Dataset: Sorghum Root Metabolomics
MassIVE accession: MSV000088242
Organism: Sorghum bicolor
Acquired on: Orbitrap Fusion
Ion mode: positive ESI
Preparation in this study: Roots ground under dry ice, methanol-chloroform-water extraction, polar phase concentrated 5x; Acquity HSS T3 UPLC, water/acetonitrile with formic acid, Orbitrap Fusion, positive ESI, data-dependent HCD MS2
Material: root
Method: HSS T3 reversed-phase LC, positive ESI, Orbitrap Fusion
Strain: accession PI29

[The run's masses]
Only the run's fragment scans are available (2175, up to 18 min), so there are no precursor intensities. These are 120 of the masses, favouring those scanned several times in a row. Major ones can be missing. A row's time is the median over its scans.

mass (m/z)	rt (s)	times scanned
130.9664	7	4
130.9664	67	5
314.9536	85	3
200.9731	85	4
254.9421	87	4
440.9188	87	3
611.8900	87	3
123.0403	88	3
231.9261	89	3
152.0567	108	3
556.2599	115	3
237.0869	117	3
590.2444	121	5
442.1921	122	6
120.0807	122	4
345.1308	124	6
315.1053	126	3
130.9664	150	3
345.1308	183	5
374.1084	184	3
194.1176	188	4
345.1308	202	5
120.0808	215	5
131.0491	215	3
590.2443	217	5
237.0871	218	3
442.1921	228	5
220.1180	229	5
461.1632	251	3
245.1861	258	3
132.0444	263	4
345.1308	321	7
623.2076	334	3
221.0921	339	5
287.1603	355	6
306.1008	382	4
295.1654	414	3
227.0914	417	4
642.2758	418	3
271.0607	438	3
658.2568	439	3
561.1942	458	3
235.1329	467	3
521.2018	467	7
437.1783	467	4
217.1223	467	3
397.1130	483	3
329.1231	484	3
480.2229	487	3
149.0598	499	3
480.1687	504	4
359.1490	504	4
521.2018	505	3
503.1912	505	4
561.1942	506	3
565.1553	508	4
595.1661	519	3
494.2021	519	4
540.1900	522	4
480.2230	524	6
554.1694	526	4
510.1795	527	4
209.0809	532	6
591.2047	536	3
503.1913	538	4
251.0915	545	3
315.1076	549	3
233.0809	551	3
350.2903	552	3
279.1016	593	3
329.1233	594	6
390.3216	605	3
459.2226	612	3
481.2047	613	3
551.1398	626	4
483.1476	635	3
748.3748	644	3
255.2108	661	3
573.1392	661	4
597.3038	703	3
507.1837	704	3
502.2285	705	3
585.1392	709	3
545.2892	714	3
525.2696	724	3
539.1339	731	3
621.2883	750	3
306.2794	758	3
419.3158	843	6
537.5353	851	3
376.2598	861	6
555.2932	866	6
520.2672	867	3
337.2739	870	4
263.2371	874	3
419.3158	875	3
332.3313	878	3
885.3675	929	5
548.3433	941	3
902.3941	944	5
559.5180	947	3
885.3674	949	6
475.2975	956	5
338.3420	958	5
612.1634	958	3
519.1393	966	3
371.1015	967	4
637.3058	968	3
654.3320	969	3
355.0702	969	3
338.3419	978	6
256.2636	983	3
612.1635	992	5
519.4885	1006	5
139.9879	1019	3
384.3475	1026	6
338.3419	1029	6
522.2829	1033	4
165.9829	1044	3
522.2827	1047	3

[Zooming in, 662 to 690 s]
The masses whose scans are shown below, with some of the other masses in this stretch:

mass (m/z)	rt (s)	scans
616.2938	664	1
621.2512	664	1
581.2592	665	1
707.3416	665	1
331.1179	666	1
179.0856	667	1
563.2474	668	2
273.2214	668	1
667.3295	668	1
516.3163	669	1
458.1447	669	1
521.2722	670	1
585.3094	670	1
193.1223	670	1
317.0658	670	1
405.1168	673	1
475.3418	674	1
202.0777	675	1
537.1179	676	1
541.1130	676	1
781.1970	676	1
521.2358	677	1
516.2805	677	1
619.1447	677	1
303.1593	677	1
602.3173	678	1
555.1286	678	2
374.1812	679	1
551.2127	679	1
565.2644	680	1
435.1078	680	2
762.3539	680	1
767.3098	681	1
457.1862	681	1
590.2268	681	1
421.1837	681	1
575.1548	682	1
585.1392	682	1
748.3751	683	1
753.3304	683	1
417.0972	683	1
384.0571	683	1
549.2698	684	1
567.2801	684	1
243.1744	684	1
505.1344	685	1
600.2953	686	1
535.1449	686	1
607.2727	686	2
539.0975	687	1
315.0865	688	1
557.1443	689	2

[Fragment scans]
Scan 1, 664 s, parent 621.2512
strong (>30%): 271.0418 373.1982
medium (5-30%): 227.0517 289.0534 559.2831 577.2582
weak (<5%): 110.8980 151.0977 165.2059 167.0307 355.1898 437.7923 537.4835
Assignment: C29H42NaO13+; most likely C29H42O13 as [M+Na]+. No structure assigned. Class: Prenol lipids.
Peaks:
  167.0307 C6H8NaO4+
  227.0517 C8H12NaO6+
  271.0418 C9H12NaO8+
  373.1982 C20H30NaO5+
  577.2582 C28H42NaO11+ loss of CO2

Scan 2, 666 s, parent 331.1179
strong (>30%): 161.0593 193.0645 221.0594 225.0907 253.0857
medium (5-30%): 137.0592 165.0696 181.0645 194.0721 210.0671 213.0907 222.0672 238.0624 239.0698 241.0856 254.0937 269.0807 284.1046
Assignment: C18H19O6+; most likely C18H18O6 as [M+H]+. No structure assigned.
Chance of each structure for C18H18O6 [M+H]+:
  Ficusal, COc1cc(C2Oc3c(OC)cc(C=O)cc3C2CO)ccc1O (0.34)
  COc1cc(O)cc(C2Oc3c(OC)cc(C=O)cc3C2CO)c1 (0.05)
  3,4-bis(4-hydroxy-3-methoxyphenyl)oxolan-2-one, COc1cc(C2COC(=O)C2c2ccc(O)c(OC)c2)ccc1O (0.05)
  not listed (0.56)
Peaks:
  137.0592 C8H9O2+
  161.0593 C10H9O2+
  165.0696 C13H9+
  181.0645 C13H9O+
  193.0645 C14H9O+
  210.0671 C14H10O2+•
  213.0907 C14H13O2+
  221.0594 C15H9O2+
  222.0672 C15H10O2+•
  225.0907 C15H13O2+
  238.0624 C15H10O3+•
  239.0698 C15H11O3+ loss of C3H8O3
  241.0856 C15H13O3+ loss of C3H6O3
  253.0857 C16H13O3+ loss of C2H6O3
  254.0937 C16H14O3+•
  269.0807 C16H13O4+ loss of C2H6O2

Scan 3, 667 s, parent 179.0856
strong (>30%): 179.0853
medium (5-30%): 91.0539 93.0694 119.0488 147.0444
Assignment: The ion is C14H11+.

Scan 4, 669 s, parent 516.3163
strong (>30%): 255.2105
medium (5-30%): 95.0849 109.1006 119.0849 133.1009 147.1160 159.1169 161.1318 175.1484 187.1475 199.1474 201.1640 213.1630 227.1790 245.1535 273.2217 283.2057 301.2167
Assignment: C26H46NO9+; most likely C26H42O9 as [M+NH4]+. No structure assigned.
Peaks:
  95.0849 C7H11+
  109.1006 C8H13+
  119.0849 C9H11+
  133.1009 C10H13+
  147.1160 C11H15+
  159.1169 C12H15+
  161.1318 C12H17+
  175.1484 C13H19+
  187.1475 C14H19+
  199.1474 C15H19+
  201.1640 C15H21+
  213.1630 C16H21+
  227.1790 C17H23+
  245.1535 C16H21O2+
  255.2105 C19H27+

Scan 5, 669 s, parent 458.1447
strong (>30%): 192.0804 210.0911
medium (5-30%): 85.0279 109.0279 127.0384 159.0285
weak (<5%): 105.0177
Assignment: Precursor ion composition C23H24NO9+; no structure assigned.
Peaks:
  85.0279 C4H5O2+
  105.0177 C3H5O4+
  109.0279 C6H5O2+
  127.0384 C6H7O3+
  159.0285 C6H7O5+
  192.0804 C14H10N+
  210.0911 C14H12NO+

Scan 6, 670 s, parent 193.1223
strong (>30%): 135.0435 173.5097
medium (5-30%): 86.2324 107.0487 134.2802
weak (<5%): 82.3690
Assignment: The ion is C12H17O2+.
Peaks:
  107.0487 C7H7O+ loss of C5H10O
  135.0435 C8H7O2+ loss of C4H10

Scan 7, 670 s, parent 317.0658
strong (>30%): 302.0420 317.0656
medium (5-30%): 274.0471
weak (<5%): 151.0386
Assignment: The ion is C16H13O7+. Class: Flavonoids.
Peaks:
  274.0471 C14H10O6+•
  302.0420 C15H10O7+•
  317.0656 C16H13O7+ precursor

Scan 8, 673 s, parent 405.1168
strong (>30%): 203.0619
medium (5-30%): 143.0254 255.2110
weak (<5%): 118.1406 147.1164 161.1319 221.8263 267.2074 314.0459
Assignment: Possibly a dimer of the ion at 203.0619. Tentative formulas, best first: C19H16F3N4O3+ 0.09. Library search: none.

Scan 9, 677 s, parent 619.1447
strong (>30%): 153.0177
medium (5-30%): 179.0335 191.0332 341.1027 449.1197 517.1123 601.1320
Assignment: C32H27O13+; most likely C32H26O13 as [M+H]+. No structure assigned.
Peaks:
  153.0177 C7H5O4+
  179.0335 C9H7O4+
  191.0332 C10H7O4+
  517.1123 C28H21O10+
  601.1320 C32H25O12+ loss of H2O

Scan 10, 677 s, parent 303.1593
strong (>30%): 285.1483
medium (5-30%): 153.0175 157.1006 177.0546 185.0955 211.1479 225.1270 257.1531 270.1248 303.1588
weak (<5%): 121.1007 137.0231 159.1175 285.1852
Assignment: The ion is C18H23O4+.
Peaks:
  137.0231 C7H5O3+
  153.0175 C7H5O4+
  157.1006 C12H13+
  177.0546 C10H9O3+
  185.0955 C13H13O+
  211.1479 C16H19+ loss of C2H4O4
  225.1270 C16H17O+ loss of C2H6O3
  257.1531 C17H21O2+ loss of CH2O2
  270.1248 C17H18O3+•
  285.1483 C18H21O3+ loss of H2O
  303.1588 C18H23O4+ precursor

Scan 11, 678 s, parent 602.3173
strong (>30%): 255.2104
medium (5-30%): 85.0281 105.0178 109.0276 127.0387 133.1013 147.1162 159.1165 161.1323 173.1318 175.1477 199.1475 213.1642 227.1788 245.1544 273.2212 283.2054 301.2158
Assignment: C29H48NO12+; most likely C29H44O12 as [M+NH4]+. No structure assigned.
Peaks:
  85.0281 C4H5O2+
  105.0178 C3H5O4+
  109.0276 C6H5O2+
  127.0387 C6H7O3+
  133.1013 C10H13+
  147.1162 C11H15+
  159.1165 C12H15+
  161.1323 C12H17+
  173.1318 C13H17+
  175.1477 C13H19+
  199.1475 C15H19+
  227.1788 C17H23+
  255.2104 C19H27+
  273.2212 C19H29O+
  283.2054 C20H27O+
  301.2158 C20H29O2+

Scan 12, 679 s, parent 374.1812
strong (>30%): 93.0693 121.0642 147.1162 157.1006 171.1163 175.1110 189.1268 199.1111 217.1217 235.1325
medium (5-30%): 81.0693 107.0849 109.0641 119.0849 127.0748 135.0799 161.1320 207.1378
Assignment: C17H28NO8+; most likely C17H24O8 as [M+NH4]+. No structure assigned.
Peaks:
  81.0693 C6H9+
  93.0693 C7H9+
  107.0849 C8H11+
  109.0641 C7H9O+
  119.0849 C9H11+
  121.0642 C8H9O+
  127.0748 C7H11O2+
  135.0799 C9H11O+
  147.1162 C11H15+
  157.1006 C12H13+
  161.1320 C12H17+
  171.1163 C13H15+
  175.1110 C12H15O+
  189.1268 C13H17O+
  199.1111 C14H15O+
  207.1378 C13H19O2+
  217.1217 C14H17O2+
  235.1325 C14H19O3+

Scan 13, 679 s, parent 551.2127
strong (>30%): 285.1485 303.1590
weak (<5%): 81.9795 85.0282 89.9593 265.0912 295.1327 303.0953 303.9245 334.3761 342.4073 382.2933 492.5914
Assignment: Tentative composition C27H35O12+.

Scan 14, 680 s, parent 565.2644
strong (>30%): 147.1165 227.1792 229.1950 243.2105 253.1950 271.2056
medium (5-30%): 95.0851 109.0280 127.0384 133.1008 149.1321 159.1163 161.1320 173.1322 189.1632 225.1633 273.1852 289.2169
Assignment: The ion is C29H41O11+.
Peaks:
  95.0851 C7H11+
  109.0280 C6H5O2+
  127.0384 C6H7O3+
  133.1008 C10H13+
  147.1165 C11H15+
  149.1321 C11H17+
  159.1163 C12H15+
  161.1320 C12H17+
  173.1322 C13H17+
  189.1632 C14H21+
  225.1633 C17H21+
  227.1792 C17H23+
  229.1950 C17H25+
  243.2105 C18H27+
  253.1950 C19H25+
  271.2056 C19H27O+

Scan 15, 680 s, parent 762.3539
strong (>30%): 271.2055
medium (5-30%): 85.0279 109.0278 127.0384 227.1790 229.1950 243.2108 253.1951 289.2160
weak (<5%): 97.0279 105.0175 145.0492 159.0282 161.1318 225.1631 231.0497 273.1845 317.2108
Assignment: C35H56NO17+; most likely C35H52O17 as [M+NH4]+. No structure assigned. Class: Prenol lipids.
Peaks:
  85.0279 C4H5O2+
  97.0279 C5H5O2+
  105.0175 C3H5O4+
  109.0278 C6H5O2+
  127.0384 C6H7O3+
  145.0492 C6H9O4+
  225.1631 C17H21+
  227.1790 C17H23+
  229.1950 C17H25+
  231.0497 C9H11O7+
  243.2108 C18H27+
  253.1951 C19H25+
  271.2055 C19H27O+
  289.2160 C19H29O2+

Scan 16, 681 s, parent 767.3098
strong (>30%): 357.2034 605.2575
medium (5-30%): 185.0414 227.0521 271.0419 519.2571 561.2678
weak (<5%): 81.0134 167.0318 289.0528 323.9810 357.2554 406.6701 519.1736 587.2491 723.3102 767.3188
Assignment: Elutes with scan 15, and the two masses fit one molecule, C35H52O17, as [M+NH4]+ there and [M+Na]+ here. The ion is then C35H52NaO17+.
Peaks:
  185.0414 C6H10NaO5+
  227.0521 C8H12NaO6+
  271.0419 C9H12NaO8+
  357.2034 C20H30NaO4+
  519.2571 C28H39O9+
  561.2678 C30H41O10+
  605.2575 C31H41O12+

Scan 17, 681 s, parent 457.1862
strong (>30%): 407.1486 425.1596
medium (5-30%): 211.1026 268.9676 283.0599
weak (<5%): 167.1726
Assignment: The ion is C25H29O8+.

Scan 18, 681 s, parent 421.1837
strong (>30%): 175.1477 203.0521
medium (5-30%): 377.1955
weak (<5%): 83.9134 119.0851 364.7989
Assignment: C20H30NaO8+; most likely C20H30O8 as [M+Na]+. No structure assigned.
Peaks:
  119.0851 C9H11+
  175.1477 C13H19+
  203.0521 C6H12NaO6+

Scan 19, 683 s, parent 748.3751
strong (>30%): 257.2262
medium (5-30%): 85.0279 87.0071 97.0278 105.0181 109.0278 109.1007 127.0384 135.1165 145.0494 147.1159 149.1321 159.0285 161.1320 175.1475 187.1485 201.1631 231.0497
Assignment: C35H58NO16+; most likely C35H54O16 as [M+NH4]+. No structure assigned.
Peaks:
  85.0279 C4H5O2+
  87.0071 C3H3O3+
  97.0278 C5H5O2+
  105.0181 C3H5O4+
  109.0278 C6H5O2+
  109.1007 C8H13+
  127.0384 C6H7O3+
  135.1165 C10H15+
  145.0494 C6H9O4+
  147.1159 C11H15+
  149.1321 C11H17+
  159.0285 C6H7O5+
  161.1320 C12H17+
  175.1475 C13H19+
  201.1631 C15H21+
  231.0497 C9H11O7+
  257.2262 C19H29+

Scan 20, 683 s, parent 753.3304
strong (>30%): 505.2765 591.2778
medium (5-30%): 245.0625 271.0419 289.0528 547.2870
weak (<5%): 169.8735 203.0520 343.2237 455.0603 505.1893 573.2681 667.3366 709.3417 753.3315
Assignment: Appears at about the same time as scan 19, and together they fit one molecule, C35H54O16, as [M+NH4]+ there and [M+Na]+ here. So this ion is probably C35H54NaO16+.
Peaks:
  245.0625 C8H14NaO7+
  271.0419 C9H12NaO8+
  289.0528 C9H14NaO9+
  591.2778 C31H43O11+
  753.3315 C35H54NaO16+ precursor

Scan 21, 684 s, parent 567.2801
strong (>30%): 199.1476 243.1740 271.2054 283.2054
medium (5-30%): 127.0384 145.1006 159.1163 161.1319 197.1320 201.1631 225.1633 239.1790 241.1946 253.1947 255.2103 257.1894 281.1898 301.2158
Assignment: The ion is C29H43O11+.
Peaks:
  127.0384 C6H7O3+
  145.1006 C11H13+
  159.1163 C12H15+
  161.1319 C12H17+
  197.1320 C15H17+
  199.1476 C15H19+
  201.1631 C15H21+
  225.1633 C17H21+
  239.1790 C18H23+
  241.1946 C18H25+
  243.1740 C17H23O+
  253.1947 C19H25+
  255.2103 C19H27+
  257.1894 C18H25O+
  271.2054 C19H27O+
  281.1898 C20H25O+
  283.2054 C20H27O+
  301.2158 C20H29O2+

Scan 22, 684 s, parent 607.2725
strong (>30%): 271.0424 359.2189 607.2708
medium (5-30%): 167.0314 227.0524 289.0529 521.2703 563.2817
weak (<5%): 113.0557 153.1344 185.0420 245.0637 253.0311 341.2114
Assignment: C29H44NaO12+; most likely C29H44O12 as [M+Na]+. No structure assigned. Class: Prenol lipids.
Peaks:
  167.0314 C6H8NaO4+
  185.0420 C6H10NaO5+
  227.0524 C8H12NaO6+
  271.0424 C9H12NaO8+
  289.0529 C9H14NaO9+
  359.2189 C20H32NaO4+
  521.2703 C26H42NaO9+ loss of C3H2O3
  563.2817 C28H44NaO10+ loss of CO2
  607.2708 C29H44NaO12+ precursor

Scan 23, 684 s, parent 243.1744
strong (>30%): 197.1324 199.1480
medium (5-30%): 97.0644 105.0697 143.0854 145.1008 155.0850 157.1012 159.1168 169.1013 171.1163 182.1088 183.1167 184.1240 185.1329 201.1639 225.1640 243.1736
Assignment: The ion is C17H23O+.
Peaks:
  97.0644 C6H9O+
  105.0697 C8H9+
  143.0854 C11H11+
  145.1008 C11H13+ loss of C6H10O
  155.0850 C12H11+ loss of C5H12O
  157.1012 C12H13+ loss of C5H10O
  159.1168 C12H15+ loss of C5H8O
  169.1013 C13H13+ loss of C4H10O
  171.1163 C13H15+ loss of C4H8O
  183.1167 C14H15+ loss of C3H8O
  197.1324 C15H17+ loss of C2H6O
  199.1480 C15H19+ loss of C2H4O
  201.1639 C15H21+ loss of C2H2O
  225.1640 C17H21+ loss of H2O
  243.1736 C17H23O+ precursor

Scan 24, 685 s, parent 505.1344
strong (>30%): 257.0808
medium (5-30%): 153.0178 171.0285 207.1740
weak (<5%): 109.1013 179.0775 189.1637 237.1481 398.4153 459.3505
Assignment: C24H25O12+; most likely C24H24O12 as [M+H]+. No structure assigned. Class: Flavonoids.
Chance of each structure for C24H24O12 [M+H]+:
  O=C(O)CC(=O)OCC1OC(Oc2cc(O)c3c(c2)OC(c2ccccc2)CC3=O)C(O)C(O)C1O (in silico) (0.21)
  not listed (0.79)
Peaks:
  153.0178 C7H5O4+
  171.0285 C7H7O5+
  257.0808 C15H13O4+

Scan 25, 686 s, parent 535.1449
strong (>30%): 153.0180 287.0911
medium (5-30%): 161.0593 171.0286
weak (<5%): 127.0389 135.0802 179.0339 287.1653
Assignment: The ion is C25H27O13+. Class: Flavonoids.
Peaks:
  153.0180 C7H5O4+
  161.0593 C10H9O2+
  171.0286 C7H7O5+
  287.0911 C16H15O5+

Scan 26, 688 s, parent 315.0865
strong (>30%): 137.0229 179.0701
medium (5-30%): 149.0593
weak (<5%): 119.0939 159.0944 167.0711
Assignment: C17H15O6+; most likely C17H14O6 as [M+H]+. No structure assigned.
Peaks:
  137.0229 C7H5O3+
  149.0593 C9H9O2+
  179.0701 C10H11O3+

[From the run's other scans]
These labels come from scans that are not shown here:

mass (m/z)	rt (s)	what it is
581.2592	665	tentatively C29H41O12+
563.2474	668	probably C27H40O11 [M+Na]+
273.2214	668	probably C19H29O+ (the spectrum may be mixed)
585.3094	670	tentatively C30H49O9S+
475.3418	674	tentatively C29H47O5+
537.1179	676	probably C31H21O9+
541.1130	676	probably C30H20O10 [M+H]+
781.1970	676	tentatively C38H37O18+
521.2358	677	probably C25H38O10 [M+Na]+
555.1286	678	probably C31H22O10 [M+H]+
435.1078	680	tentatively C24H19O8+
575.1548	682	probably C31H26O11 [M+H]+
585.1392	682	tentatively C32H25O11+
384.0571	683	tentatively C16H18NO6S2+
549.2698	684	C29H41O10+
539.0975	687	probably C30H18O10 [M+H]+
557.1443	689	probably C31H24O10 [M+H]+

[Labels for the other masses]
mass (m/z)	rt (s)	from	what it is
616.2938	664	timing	probably [M+NH4]+ of the molecule that gives 621.2512 (C29H42O13)
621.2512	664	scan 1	probably C29H42O13 [M+Na]+
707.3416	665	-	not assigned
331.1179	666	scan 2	probably C18H18O6 [M+H]+
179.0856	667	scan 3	probably C14H11+
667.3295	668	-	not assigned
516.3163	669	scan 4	probably C26H42O9 [M+NH4]+
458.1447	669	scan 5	C23H24NO9+
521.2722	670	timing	probably [M+Na]+ of the molecule that gives 516.3163 (C26H42O9)
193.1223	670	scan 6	C12H17O2+
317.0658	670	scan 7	C16H13O7+
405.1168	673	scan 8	not assigned
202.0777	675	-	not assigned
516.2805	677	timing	probably [M+NH4]+ of the molecule that gives 521.2358 (C25H38O10)
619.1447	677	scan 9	probably C32H26O13 [M+H]+
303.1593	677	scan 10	C18H23O4+
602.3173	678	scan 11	probably C29H44O12 [M+NH4]+
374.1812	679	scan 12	probably C17H24O8 [M+NH4]+
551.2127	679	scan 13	tentatively C27H35O12+
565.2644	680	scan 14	C29H41O11+
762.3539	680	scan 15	probably C35H52O17 [M+NH4]+
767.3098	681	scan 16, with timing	probably [M+Na]+ of the molecule that gives 762.3539 (C35H52O17)
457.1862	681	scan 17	probably C25H29O8+
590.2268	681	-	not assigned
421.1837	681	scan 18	probably C20H30O8 [M+Na]+
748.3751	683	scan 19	probably C35H54O16 [M+NH4]+
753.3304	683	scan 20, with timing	probably [M+Na]+ of the molecule that gives 748.3751 (C35H54O16)
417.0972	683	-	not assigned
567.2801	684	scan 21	C29H43O11+
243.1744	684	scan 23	C17H23O+
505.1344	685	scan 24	probably C24H24O12 [M+H]+
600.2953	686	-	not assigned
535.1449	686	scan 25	C25H27O13+
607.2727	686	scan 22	probably C29H44O12 [M+Na]+
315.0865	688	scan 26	probably C17H14O6 [M+H]+

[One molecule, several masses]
- At 664 s, 2 masses probably come from one molecule, C29H42O13: 621.2512 [M+Na]+ and 616.2938 [M+NH4]+.
- At 669 s, 2 masses probably come from one molecule, C26H42O9: 516.3163 [M+NH4]+ and 521.2722 [M+Na]+.
- At 677 s, 2 masses probably come from one molecule, C25H38O10: 521.2358 [M+Na]+ and 516.2805 [M+NH4]+.
- At 680 s, 2 masses probably come from one molecule, C35H52O17: 762.3539 [M+NH4]+ and 767.3098 [M+Na]+.
- At 683 s, 2 masses probably come from one molecule, C35H54O16: 748.3751 [M+NH4]+ and 753.3304 [M+Na]+.